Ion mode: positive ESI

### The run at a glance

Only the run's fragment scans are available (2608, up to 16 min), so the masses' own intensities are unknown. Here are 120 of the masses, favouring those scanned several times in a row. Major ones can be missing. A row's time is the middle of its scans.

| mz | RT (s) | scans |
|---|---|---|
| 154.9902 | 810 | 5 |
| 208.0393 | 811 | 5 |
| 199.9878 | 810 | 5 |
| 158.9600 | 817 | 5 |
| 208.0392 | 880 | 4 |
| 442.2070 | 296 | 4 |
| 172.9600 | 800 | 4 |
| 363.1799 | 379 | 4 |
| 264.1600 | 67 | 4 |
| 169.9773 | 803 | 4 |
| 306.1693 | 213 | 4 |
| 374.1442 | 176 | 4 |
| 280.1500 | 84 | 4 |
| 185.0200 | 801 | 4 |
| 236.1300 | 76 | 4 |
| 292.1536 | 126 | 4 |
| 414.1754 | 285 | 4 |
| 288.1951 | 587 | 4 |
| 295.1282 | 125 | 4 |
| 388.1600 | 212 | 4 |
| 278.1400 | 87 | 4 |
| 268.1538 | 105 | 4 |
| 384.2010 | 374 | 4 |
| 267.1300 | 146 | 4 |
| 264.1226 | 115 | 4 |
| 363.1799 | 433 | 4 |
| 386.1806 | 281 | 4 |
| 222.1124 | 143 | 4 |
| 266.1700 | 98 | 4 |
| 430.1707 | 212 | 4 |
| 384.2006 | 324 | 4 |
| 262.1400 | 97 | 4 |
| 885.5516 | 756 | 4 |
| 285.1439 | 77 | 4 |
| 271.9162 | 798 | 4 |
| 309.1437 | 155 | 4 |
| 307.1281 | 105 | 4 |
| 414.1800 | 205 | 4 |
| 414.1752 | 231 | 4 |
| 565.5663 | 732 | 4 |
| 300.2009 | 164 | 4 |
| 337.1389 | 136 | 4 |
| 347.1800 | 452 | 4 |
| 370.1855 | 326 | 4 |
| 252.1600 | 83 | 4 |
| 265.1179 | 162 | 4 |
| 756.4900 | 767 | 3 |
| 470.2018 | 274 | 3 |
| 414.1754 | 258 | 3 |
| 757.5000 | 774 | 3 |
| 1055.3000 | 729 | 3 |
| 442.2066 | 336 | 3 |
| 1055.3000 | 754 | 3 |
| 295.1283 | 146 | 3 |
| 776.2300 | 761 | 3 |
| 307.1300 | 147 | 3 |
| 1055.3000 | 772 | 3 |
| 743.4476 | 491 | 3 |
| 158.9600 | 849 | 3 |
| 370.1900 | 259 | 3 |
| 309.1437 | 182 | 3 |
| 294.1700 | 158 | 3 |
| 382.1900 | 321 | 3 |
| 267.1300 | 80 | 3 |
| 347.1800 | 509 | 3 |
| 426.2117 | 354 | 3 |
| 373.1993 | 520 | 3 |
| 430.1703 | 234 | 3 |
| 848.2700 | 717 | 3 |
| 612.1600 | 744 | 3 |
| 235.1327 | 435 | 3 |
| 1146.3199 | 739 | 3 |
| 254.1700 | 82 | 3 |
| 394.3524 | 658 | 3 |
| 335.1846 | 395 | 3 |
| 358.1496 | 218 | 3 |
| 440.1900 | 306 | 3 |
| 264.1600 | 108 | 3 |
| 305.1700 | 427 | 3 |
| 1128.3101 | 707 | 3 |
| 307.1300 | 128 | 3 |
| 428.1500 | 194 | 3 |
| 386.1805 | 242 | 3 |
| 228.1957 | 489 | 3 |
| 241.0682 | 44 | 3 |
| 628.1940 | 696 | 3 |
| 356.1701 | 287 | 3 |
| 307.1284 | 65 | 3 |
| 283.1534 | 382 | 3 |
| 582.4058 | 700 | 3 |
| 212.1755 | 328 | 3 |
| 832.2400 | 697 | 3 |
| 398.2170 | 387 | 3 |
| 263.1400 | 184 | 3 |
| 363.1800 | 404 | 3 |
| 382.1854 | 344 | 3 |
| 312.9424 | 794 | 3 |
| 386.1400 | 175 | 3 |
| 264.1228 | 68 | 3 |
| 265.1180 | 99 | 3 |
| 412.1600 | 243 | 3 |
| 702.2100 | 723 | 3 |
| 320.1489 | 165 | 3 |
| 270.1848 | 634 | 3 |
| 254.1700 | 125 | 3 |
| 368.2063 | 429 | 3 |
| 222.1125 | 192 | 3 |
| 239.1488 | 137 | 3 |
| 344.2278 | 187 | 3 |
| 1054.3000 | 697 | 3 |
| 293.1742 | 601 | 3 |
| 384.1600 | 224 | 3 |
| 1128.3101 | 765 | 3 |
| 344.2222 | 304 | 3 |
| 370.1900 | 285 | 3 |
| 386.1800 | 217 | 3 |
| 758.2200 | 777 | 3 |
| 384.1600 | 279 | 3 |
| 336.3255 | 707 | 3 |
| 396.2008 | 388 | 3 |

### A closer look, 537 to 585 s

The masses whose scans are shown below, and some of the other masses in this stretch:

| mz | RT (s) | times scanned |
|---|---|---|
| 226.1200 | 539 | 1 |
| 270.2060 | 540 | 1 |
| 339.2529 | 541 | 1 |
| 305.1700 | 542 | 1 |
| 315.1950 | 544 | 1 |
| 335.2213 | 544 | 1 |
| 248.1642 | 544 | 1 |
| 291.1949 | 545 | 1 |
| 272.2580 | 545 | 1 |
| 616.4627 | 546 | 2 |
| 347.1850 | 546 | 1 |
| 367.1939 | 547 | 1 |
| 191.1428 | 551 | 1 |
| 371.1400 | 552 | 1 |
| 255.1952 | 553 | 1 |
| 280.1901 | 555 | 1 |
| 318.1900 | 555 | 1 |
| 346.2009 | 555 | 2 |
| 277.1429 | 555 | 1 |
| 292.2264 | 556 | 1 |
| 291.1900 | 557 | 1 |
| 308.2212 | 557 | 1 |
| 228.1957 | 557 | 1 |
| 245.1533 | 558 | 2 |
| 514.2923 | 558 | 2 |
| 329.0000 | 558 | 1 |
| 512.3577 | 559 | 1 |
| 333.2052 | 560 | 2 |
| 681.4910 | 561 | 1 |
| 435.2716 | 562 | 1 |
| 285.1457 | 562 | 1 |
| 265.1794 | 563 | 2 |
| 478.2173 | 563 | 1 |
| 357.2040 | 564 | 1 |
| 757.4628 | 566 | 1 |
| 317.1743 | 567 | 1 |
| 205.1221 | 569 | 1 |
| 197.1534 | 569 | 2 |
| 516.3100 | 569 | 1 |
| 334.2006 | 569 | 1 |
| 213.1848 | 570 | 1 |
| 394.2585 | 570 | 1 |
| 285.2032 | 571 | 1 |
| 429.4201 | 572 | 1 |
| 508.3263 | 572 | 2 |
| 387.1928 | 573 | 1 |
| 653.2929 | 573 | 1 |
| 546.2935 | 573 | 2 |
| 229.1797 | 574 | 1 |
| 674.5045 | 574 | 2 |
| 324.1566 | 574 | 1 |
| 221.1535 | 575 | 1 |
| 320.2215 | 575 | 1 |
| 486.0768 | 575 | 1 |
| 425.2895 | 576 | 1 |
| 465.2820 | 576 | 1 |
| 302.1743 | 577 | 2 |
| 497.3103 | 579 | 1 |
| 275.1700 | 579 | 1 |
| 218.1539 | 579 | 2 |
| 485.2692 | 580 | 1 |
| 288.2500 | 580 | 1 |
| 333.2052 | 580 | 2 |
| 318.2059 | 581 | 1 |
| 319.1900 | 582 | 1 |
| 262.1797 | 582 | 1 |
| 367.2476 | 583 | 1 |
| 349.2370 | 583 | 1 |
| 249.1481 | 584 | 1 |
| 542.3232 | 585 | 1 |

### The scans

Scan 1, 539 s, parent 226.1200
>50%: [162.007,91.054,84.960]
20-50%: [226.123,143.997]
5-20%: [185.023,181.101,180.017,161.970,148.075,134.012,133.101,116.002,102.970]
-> Ion formula probably C13H17NNaO+. This ion alone may not settle the call. Much of the strong signal is not assigned to this ion.

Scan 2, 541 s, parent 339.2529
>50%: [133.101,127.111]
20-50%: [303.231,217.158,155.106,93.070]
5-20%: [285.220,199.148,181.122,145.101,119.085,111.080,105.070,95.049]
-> C20H35O4+; most likely C20H34O4 as [M+H]+. No structure assigned. (p = 0.77).
Assigned peaks: 93.070 = C7H9+ | 95.049 = C6H7O+ | 105.070 = C8H9+ | 111.080 = C7H11O+ | 119.085 = C9H11+ | 127.111 = C8H15O+ | 155.106 = C9H15O2+ | 181.122 = C11H17O2+ | 285.220 = C20H29O+ loss of 3 H2O | 303.231 = C20H31O2+ loss of 2 H2O

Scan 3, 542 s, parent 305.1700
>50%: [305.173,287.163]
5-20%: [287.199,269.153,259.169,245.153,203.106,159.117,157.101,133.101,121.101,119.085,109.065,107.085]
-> Reads as calcium adduct ion (CaC13H31NO2S+). (p = 0.53)

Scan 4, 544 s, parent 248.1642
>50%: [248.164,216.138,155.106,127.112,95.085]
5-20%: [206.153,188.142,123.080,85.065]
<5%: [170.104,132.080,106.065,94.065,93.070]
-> C15H22NO2+; most likely C15H21NO2 as [M+H]+. No structure assigned. (p = 0.88).
Assigned peaks: 85.065 = C5H9O+ | 95.085 = C7H11+ | 106.065 = C7H8N+ | 123.080 = C8H11O+ | 127.112 = C8H15O+ | 155.106 = C9H15O2+ loss of C6H7N | 188.142 = C13H18N+ loss of C2H4O2 | 206.153 = C13H20NO+ loss of C2H2O | 216.138 = C14H18NO+ loss of CH4O | 248.164 = C15H22NO2+ precursor

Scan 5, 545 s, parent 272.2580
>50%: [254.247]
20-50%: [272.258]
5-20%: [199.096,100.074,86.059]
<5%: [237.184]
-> C16H34NO2+; most likely C16H33NO2 as [M+H]+. No structure assigned. A better scan would help confirm this. (p = 0.91).
Assigned peaks: 254.247 = C16H32NO+ loss of H2O | 272.258 = C16H34NO2+ precursor

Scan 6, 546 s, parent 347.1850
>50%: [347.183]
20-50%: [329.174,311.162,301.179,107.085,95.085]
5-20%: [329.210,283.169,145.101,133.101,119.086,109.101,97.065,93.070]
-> C20H27O5+; most likely C20H26O5 as [M+H]+. No structure assigned. A better scan would help confirm this. (p = 0.73).
Assigned peaks: 93.070 = C7H9+ | 95.085 = C7H11+ | 97.065 = C6H9O+ | 107.085 = C8H11+ | 109.101 = C8H13+ | 119.086 = C9H11+ | 283.169 = C19H23O2+ loss of CH2O2 + H2O | 301.179 = C19H25O3+ loss of CH2O2 | 329.174 = C20H25O4+ loss of H2O | 347.183 = C20H27O5+ precursor

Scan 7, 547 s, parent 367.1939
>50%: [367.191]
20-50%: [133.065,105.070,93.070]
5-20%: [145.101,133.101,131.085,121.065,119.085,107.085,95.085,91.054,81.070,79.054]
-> Formula candidates: C20H31O4S+ 0.82. Top candidate: [M+H]+ of C20H30O4S. If C20H31O4S+: peaks explained: 133.065 C9H9O+, 131.085 C10H11+, 121.065 C8H9O+, 119.085 C9H11+, 107.085 C8H11+, 105.070 C8H9+, 95.085 C7H11+, 93.070 C7H9+, 91.054 C7H7+, 81.070 C6H9+, 79.054 C6H7+. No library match.

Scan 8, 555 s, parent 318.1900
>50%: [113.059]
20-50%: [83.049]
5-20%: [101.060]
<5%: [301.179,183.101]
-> C15H28NO6+; most likely C15H24O6 as [M+NH4]+. No structure assigned. (p = 0.95).
Ranked candidates for C15H24O6 [M+NH4]+: CC=C(C)C(=O)OC1CC(O)C(OC(C)CC=O)OC1C (in silico): 11% | other: 89%
Assigned peaks: 83.049 = C5H7O+ | 101.060 = C5H9O2+ | 113.059 = C6H9O2+

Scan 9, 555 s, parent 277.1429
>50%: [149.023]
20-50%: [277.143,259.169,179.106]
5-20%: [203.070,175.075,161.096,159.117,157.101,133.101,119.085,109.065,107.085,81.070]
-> Composition C16H21O4+; not identified further. (p = 1.00).
Assigned peaks: 81.070 = C6H9+ | 107.085 = C8H11+ | 109.065 = C7H9O+ | 119.085 = C9H11+ | 149.023 = C8H5O3+ | 157.101 = C12H13+ | 159.117 = C12H15+ | 161.096 = C11H13O+ | 175.075 = C11H11O2+ | 179.106 = C11H15O2+ loss of C5H6O2 | 203.070 = C12H11O3+ loss of C4H10O | 277.143 = C16H21O4+ precursor

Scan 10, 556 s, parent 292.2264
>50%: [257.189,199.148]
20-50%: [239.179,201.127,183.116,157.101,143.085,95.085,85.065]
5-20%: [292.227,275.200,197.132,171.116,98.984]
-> C18H30NO2+; most likely C18H26O2 as [M+NH4]+. No structure assigned. (p = 0.98).
Assigned peaks: 85.065 = C5H9O+ | 95.085 = C7H11+ | 143.085 = C11H11+ | 157.101 = C12H13+ | 197.132 = C15H17+ | 199.148 = C15H19+ | 239.179 = C18H23+ loss of 2 H2O + NH3 | 257.189 = C18H25O+ loss of H2O + NH3 | 275.200 = C18H27O2+ loss of NH3 | 292.227 = C18H30NO2+ precursor

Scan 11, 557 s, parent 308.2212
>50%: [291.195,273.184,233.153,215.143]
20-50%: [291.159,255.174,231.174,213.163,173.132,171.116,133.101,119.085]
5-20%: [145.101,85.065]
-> Composition C18H30NO3+; not identified further. (p = 1.00).
Assigned peaks: 85.065 = C5H9O+ | 119.085 = C9H11+ | 173.132 = C13H17+ | 213.163 = C16H21+ | 215.143 = C15H19O+ | 231.174 = C16H23O+ loss of C2H7NO2 | 233.153 = C15H21O2+ loss of C3H9NO | 255.174 = C18H23O+ loss of 2 H2O + NH3 | 273.184 = C18H25O2+ loss of H2O + NH3 | 291.195 = C18H27O3+ loss of NH3

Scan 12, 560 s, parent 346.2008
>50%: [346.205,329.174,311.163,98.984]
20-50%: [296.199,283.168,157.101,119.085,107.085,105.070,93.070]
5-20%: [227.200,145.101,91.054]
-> Neutral losses: NH3 to 329.174, H2O + NH3 to 311.163. Small ions: 157.101 C12H13+, 119.085 C9H11+, 107.085 C8H11+, 105.070 C8H9+, 93.070 C7H9+, 91.054 C7H7+. No confident formula. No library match.

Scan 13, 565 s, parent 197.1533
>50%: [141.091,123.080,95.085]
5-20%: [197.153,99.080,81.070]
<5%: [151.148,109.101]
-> Composition C12H21O2+; not identified further. (p = 1.00).
Assigned peaks: 81.070 = C6H9+ | 95.085 = C7H11+ | 99.080 = C6H11O+ loss of C6H10O | 123.080 = C8H11O+ loss of C4H10O | 141.091 = C8H13O2+ loss of C4H8 | 197.153 = C12H21O2+ precursor

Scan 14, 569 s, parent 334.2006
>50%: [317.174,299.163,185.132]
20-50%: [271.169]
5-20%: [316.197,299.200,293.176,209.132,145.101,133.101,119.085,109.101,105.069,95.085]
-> Ion formula probably C19H28NO4+. This ion alone may not settle the call. (p = 0.81).
Assigned peaks: 95.085 = C7H11+ | 105.069 = C8H9+ | 109.101 = C8H13+ | 119.085 = C9H11+ | 185.132 = C14H17+ | 209.132 = C16H17+ | 271.169 = C18H23O2+ loss of CH5NO2 | 299.163 = C19H23O3+ loss of H2O + NH3 | 317.174 = C19H25O4+ loss of NH3

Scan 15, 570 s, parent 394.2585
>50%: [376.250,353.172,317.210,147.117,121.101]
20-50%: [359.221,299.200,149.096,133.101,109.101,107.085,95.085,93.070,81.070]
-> Composition C22H36NO5+; not identified further. (p = 1.00).
Assigned peaks: 81.070 = C6H9+ | 93.070 = C7H9+ | 95.085 = C7H11+ | 107.085 = C8H11+ | 109.101 = C8H13+ | 121.101 = C9H13+ | 147.117 = C11H15+ | 149.096 = C10H13O+ | 299.200 = C20H27O2+ | 317.210 = C20H29O3+ loss of C2H7NO2 | 359.221 = C22H31O4+ loss of H2O + NH3

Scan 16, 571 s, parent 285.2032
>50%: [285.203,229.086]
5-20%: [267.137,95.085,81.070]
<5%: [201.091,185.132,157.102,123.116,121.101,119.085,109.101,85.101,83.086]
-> Composition C14H30NaO4+; not identified further. This ion alone may not settle the call.

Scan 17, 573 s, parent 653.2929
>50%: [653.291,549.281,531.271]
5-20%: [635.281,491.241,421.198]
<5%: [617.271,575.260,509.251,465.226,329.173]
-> C34H46NaO11+; most likely C34H46O11 as [M+Na]+. No structure assigned. (p = 0.94).
Assigned peaks: 421.198 = C24H30NaO5+ | 531.271 = C31H40NaO6+ | 549.281 = C31H42NaO7+ | 635.281 = C34H44NaO10+ loss of H2O | 653.291 = C34H46NaO11+ precursor

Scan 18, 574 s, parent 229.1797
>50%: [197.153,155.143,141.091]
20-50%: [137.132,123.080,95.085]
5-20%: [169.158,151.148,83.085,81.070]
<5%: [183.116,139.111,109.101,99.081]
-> C13H25O3+; most likely C13H24O3 as [M+H]+. No structure assigned. (p = 0.99).
Assigned peaks: 81.070 = C6H9+ | 83.085 = C6H11+ | 95.085 = C7H11+ | 109.101 = C8H13+ | 123.080 = C8H11O+ | 137.132 = C10H17+ loss of C3H8O3 | 141.091 = C8H13O2+ loss of C5H12O | 151.148 = C11H19+ loss of C2H6O3 | 155.143 = C10H19O+ loss of C3H6O2 | 169.158 = C11H21O+ loss of C2H4O2 | 197.153 = C12H21O2+ loss of CH4O

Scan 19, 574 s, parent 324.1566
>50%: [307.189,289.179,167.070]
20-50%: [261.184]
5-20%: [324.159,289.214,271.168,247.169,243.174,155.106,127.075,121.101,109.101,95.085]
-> Composition C18H23NNaO3+; not identified further. This ion alone may not settle the call. Much of the strong signal is not assigned to this ion.

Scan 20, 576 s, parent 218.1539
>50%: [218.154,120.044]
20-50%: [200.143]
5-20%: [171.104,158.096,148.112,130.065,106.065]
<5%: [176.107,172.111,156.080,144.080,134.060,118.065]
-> C14H20NO+; most likely C14H19NO as [M+H]+. No structure assigned. (p = 0.75).
Assigned peaks: 106.065 = C7H8N+ | 118.065 = C8H8N+ | 120.044 = C7H6NO+ loss of C7H14 | 130.065 = C9H8N+ loss of C5H12O | 148.112 = C10H14N+ loss of C4H6O | 158.096 = C11H12N+ loss of C3H8O | 200.143 = C14H18N+ loss of H2O | 218.154 = C14H20NO+ precursor

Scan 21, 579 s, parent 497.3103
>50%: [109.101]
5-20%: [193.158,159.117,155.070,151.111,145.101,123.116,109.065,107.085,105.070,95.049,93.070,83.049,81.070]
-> C27H45O8+; most likely C27H44O8 as [M+H]+. No structure assigned. (p = 0.84).
Assigned peaks: 81.070 = C6H9+ | 83.049 = C5H7O+ | 93.070 = C7H9+ | 95.049 = C6H7O+ | 105.070 = C8H9+ | 107.085 = C8H11+ | 109.065 = C7H9O+ | 109.101 = C8H13+ | 123.116 = C9H15+ | 151.111 = C10H15O+ | 155.070 = C8H11O3+ | 159.117 = C12H15+ | 193.158 = C13H21O+

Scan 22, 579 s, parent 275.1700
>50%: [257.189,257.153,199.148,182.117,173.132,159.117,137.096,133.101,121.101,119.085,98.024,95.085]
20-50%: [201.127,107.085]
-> Small ions: 98.024 C4H4NO2+. No confident formula. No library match.

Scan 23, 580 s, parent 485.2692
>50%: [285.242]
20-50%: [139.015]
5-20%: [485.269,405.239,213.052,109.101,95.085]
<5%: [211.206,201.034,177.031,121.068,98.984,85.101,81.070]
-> Small ions: 109.101 C8H13+, 95.085 C7H11+. No confident formula. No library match.

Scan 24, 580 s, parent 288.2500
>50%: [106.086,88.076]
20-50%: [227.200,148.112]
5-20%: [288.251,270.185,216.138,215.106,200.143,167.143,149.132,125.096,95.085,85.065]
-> C16H34NO3+; most likely C16H33NO3 as [M+H]+. No structure assigned. (p = 0.77).
Assigned peaks: 85.065 = C5H9O+ | 88.076 = C4H10NO+ | 95.085 = C7H11+ | 106.086 = C4H12NO2+ | 125.096 = C8H13O+ | 148.112 = C10H14N+ | 149.132 = C11H17+ | 227.200 = C14H27O2+ loss of C2H7NO | 288.251 = C16H34NO3+ precursor

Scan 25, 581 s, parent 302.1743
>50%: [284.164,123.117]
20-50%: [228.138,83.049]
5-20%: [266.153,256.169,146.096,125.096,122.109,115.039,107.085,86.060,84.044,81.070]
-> C18H24NO3+; most likely C18H23NO3 as [M+H]+. No structure assigned. (p = 0.87).
Assigned peaks: 81.070 = C6H9+ | 83.049 = C5H7O+ | 84.044 = C4H6NO+ | 86.060 = C4H8NO+ | 107.085 = C8H11+ | 115.039 = C5H7O3+ | 123.117 = C9H15+ | 125.096 = C8H13O+ | 146.096 = C10H12N+ | 228.138 = C15H18NO+ loss of C3H6O2 | 256.169 = C17H22NO+ loss of CH2O2 | 266.153 = C18H20NO+ loss of 2 H2O | 284.164 = C18H22NO2+ loss of H2O

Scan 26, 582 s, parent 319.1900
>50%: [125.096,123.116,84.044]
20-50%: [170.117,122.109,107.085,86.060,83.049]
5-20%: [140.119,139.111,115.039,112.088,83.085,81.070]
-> Composition C19H27O4+; not identified further. A better scan would help confirm this. (p = 0.97).
Assigned peaks: 81.070 = C6H9+ | 83.049 = C5H7O+ | 83.085 = C6H11+ | 107.085 = C8H11+ | 115.039 = C5H7O3+ | 123.116 = C9H15+ | 125.096 = C8H13O+ | 139.111 = C9H15O+

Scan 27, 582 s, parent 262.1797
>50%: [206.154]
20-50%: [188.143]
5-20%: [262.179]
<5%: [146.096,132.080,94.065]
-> Composition C16H24NO2+; not identified further. (p = 0.99).
Assigned peaks: 146.096 = C10H12N+ | 188.143 = C13H18N+ loss of C3H6O2 | 206.154 = C13H20NO+ loss of C3H4O | 262.179 = C16H24NO2+ precursor

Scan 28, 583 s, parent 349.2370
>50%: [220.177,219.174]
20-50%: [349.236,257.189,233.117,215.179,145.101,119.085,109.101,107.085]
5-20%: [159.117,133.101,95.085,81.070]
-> C21H33O4+; most likely C21H32O4 as [M+H]+. No structure assigned. (p = 0.83).
Assigned peaks: 81.070 = C6H9+ | 95.085 = C7H11+ | 107.085 = C8H11+ | 109.101 = C8H13+ | 119.085 = C9H11+ | 159.117 = C12H15+ | 215.179 = C16H23+ | 219.174 = C15H23O+ | 233.117 = C14H17O3+ | 257.189 = C18H25O+ loss of C3H8O3 | 349.236 = C21H33O4+ precursor

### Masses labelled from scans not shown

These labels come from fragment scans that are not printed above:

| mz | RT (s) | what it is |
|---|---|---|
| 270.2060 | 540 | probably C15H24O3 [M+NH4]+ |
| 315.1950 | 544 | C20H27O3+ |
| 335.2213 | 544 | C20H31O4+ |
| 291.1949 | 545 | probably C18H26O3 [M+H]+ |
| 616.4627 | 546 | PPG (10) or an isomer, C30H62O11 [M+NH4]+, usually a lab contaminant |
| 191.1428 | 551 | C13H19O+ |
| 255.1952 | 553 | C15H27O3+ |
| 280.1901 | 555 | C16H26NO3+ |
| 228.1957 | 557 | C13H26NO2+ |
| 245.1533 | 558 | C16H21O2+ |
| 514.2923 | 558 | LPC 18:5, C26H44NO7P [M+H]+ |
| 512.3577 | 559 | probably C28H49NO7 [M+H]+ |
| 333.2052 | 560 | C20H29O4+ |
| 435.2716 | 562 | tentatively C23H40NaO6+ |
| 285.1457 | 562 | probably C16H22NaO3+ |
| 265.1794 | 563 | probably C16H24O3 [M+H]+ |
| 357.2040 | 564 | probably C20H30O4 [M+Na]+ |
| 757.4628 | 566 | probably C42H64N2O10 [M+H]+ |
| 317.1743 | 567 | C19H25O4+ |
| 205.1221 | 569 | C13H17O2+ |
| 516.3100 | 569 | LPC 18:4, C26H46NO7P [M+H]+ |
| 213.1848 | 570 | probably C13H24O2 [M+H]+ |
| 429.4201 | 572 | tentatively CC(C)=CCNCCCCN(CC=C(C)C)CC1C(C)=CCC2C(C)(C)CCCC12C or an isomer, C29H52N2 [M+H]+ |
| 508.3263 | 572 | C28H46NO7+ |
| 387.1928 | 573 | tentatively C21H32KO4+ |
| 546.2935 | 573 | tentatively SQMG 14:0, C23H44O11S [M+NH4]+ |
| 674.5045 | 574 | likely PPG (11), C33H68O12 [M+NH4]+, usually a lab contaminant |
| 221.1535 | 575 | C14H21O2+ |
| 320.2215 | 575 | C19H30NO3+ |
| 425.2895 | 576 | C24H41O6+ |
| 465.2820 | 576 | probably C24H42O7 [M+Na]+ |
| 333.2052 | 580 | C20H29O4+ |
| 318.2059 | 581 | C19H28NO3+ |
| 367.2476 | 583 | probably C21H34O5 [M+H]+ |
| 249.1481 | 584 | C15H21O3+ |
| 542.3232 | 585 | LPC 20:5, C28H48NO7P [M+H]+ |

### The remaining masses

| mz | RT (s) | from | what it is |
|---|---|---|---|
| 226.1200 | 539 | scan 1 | tentatively C13H17NNaO+ (the spectrum may be mixed) |
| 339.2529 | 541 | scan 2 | probably C20H34O4 [M+H]+ |
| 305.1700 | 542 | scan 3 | probably a calcium adduct ion |
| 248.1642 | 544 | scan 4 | probably C15H21NO2 [M+H]+ |
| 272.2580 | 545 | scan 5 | probably C16H33NO2 [M+H]+ |
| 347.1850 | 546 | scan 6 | probably C20H26O5 [M+H]+ |
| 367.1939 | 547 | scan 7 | unknown |
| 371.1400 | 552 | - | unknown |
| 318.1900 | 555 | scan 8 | probably C15H24O6 [M+NH4]+ |
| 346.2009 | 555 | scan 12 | unknown |
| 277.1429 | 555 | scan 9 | C16H21O4+ |
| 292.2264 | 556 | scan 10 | probably C18H26O2 [M+NH4]+ |
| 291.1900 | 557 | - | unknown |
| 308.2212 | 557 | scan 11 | C18H30NO3+ |
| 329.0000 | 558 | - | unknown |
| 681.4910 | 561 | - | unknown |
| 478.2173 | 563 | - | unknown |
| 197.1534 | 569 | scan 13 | C12H21O2+ |
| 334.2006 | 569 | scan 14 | tentatively C19H28NO4+ |
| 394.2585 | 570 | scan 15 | C22H36NO5+ |
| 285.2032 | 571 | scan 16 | probably C14H30NaO4+ |
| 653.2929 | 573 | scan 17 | probably C34H46O11 [M+Na]+ |
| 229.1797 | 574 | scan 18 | probably C13H24O3 [M+H]+ |
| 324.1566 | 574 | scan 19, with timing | probably [M+Na]+ of the molecule that gives 302.1743 (C18H23NO3) |
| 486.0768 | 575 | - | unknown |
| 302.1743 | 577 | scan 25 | probably C18H23NO3 [M+H]+ |
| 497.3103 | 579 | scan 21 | probably C27H44O8 [M+H]+ |
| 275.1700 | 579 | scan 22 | unknown |
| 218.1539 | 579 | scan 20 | probably C14H19NO [M+H]+ |
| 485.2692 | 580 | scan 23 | unknown |
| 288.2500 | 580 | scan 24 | probably C16H33NO3 [M+H]+ |
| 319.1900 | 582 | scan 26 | probably C19H27O4+ |
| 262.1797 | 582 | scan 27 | C16H24NO2+ |
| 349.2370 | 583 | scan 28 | probably C21H32O4 [M+H]+ |

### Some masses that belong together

- At 577 s, 2 masses probably come from one molecule, C18H23NO3: 302.1743 [M+H]+ and 324.1566 [M+Na]+.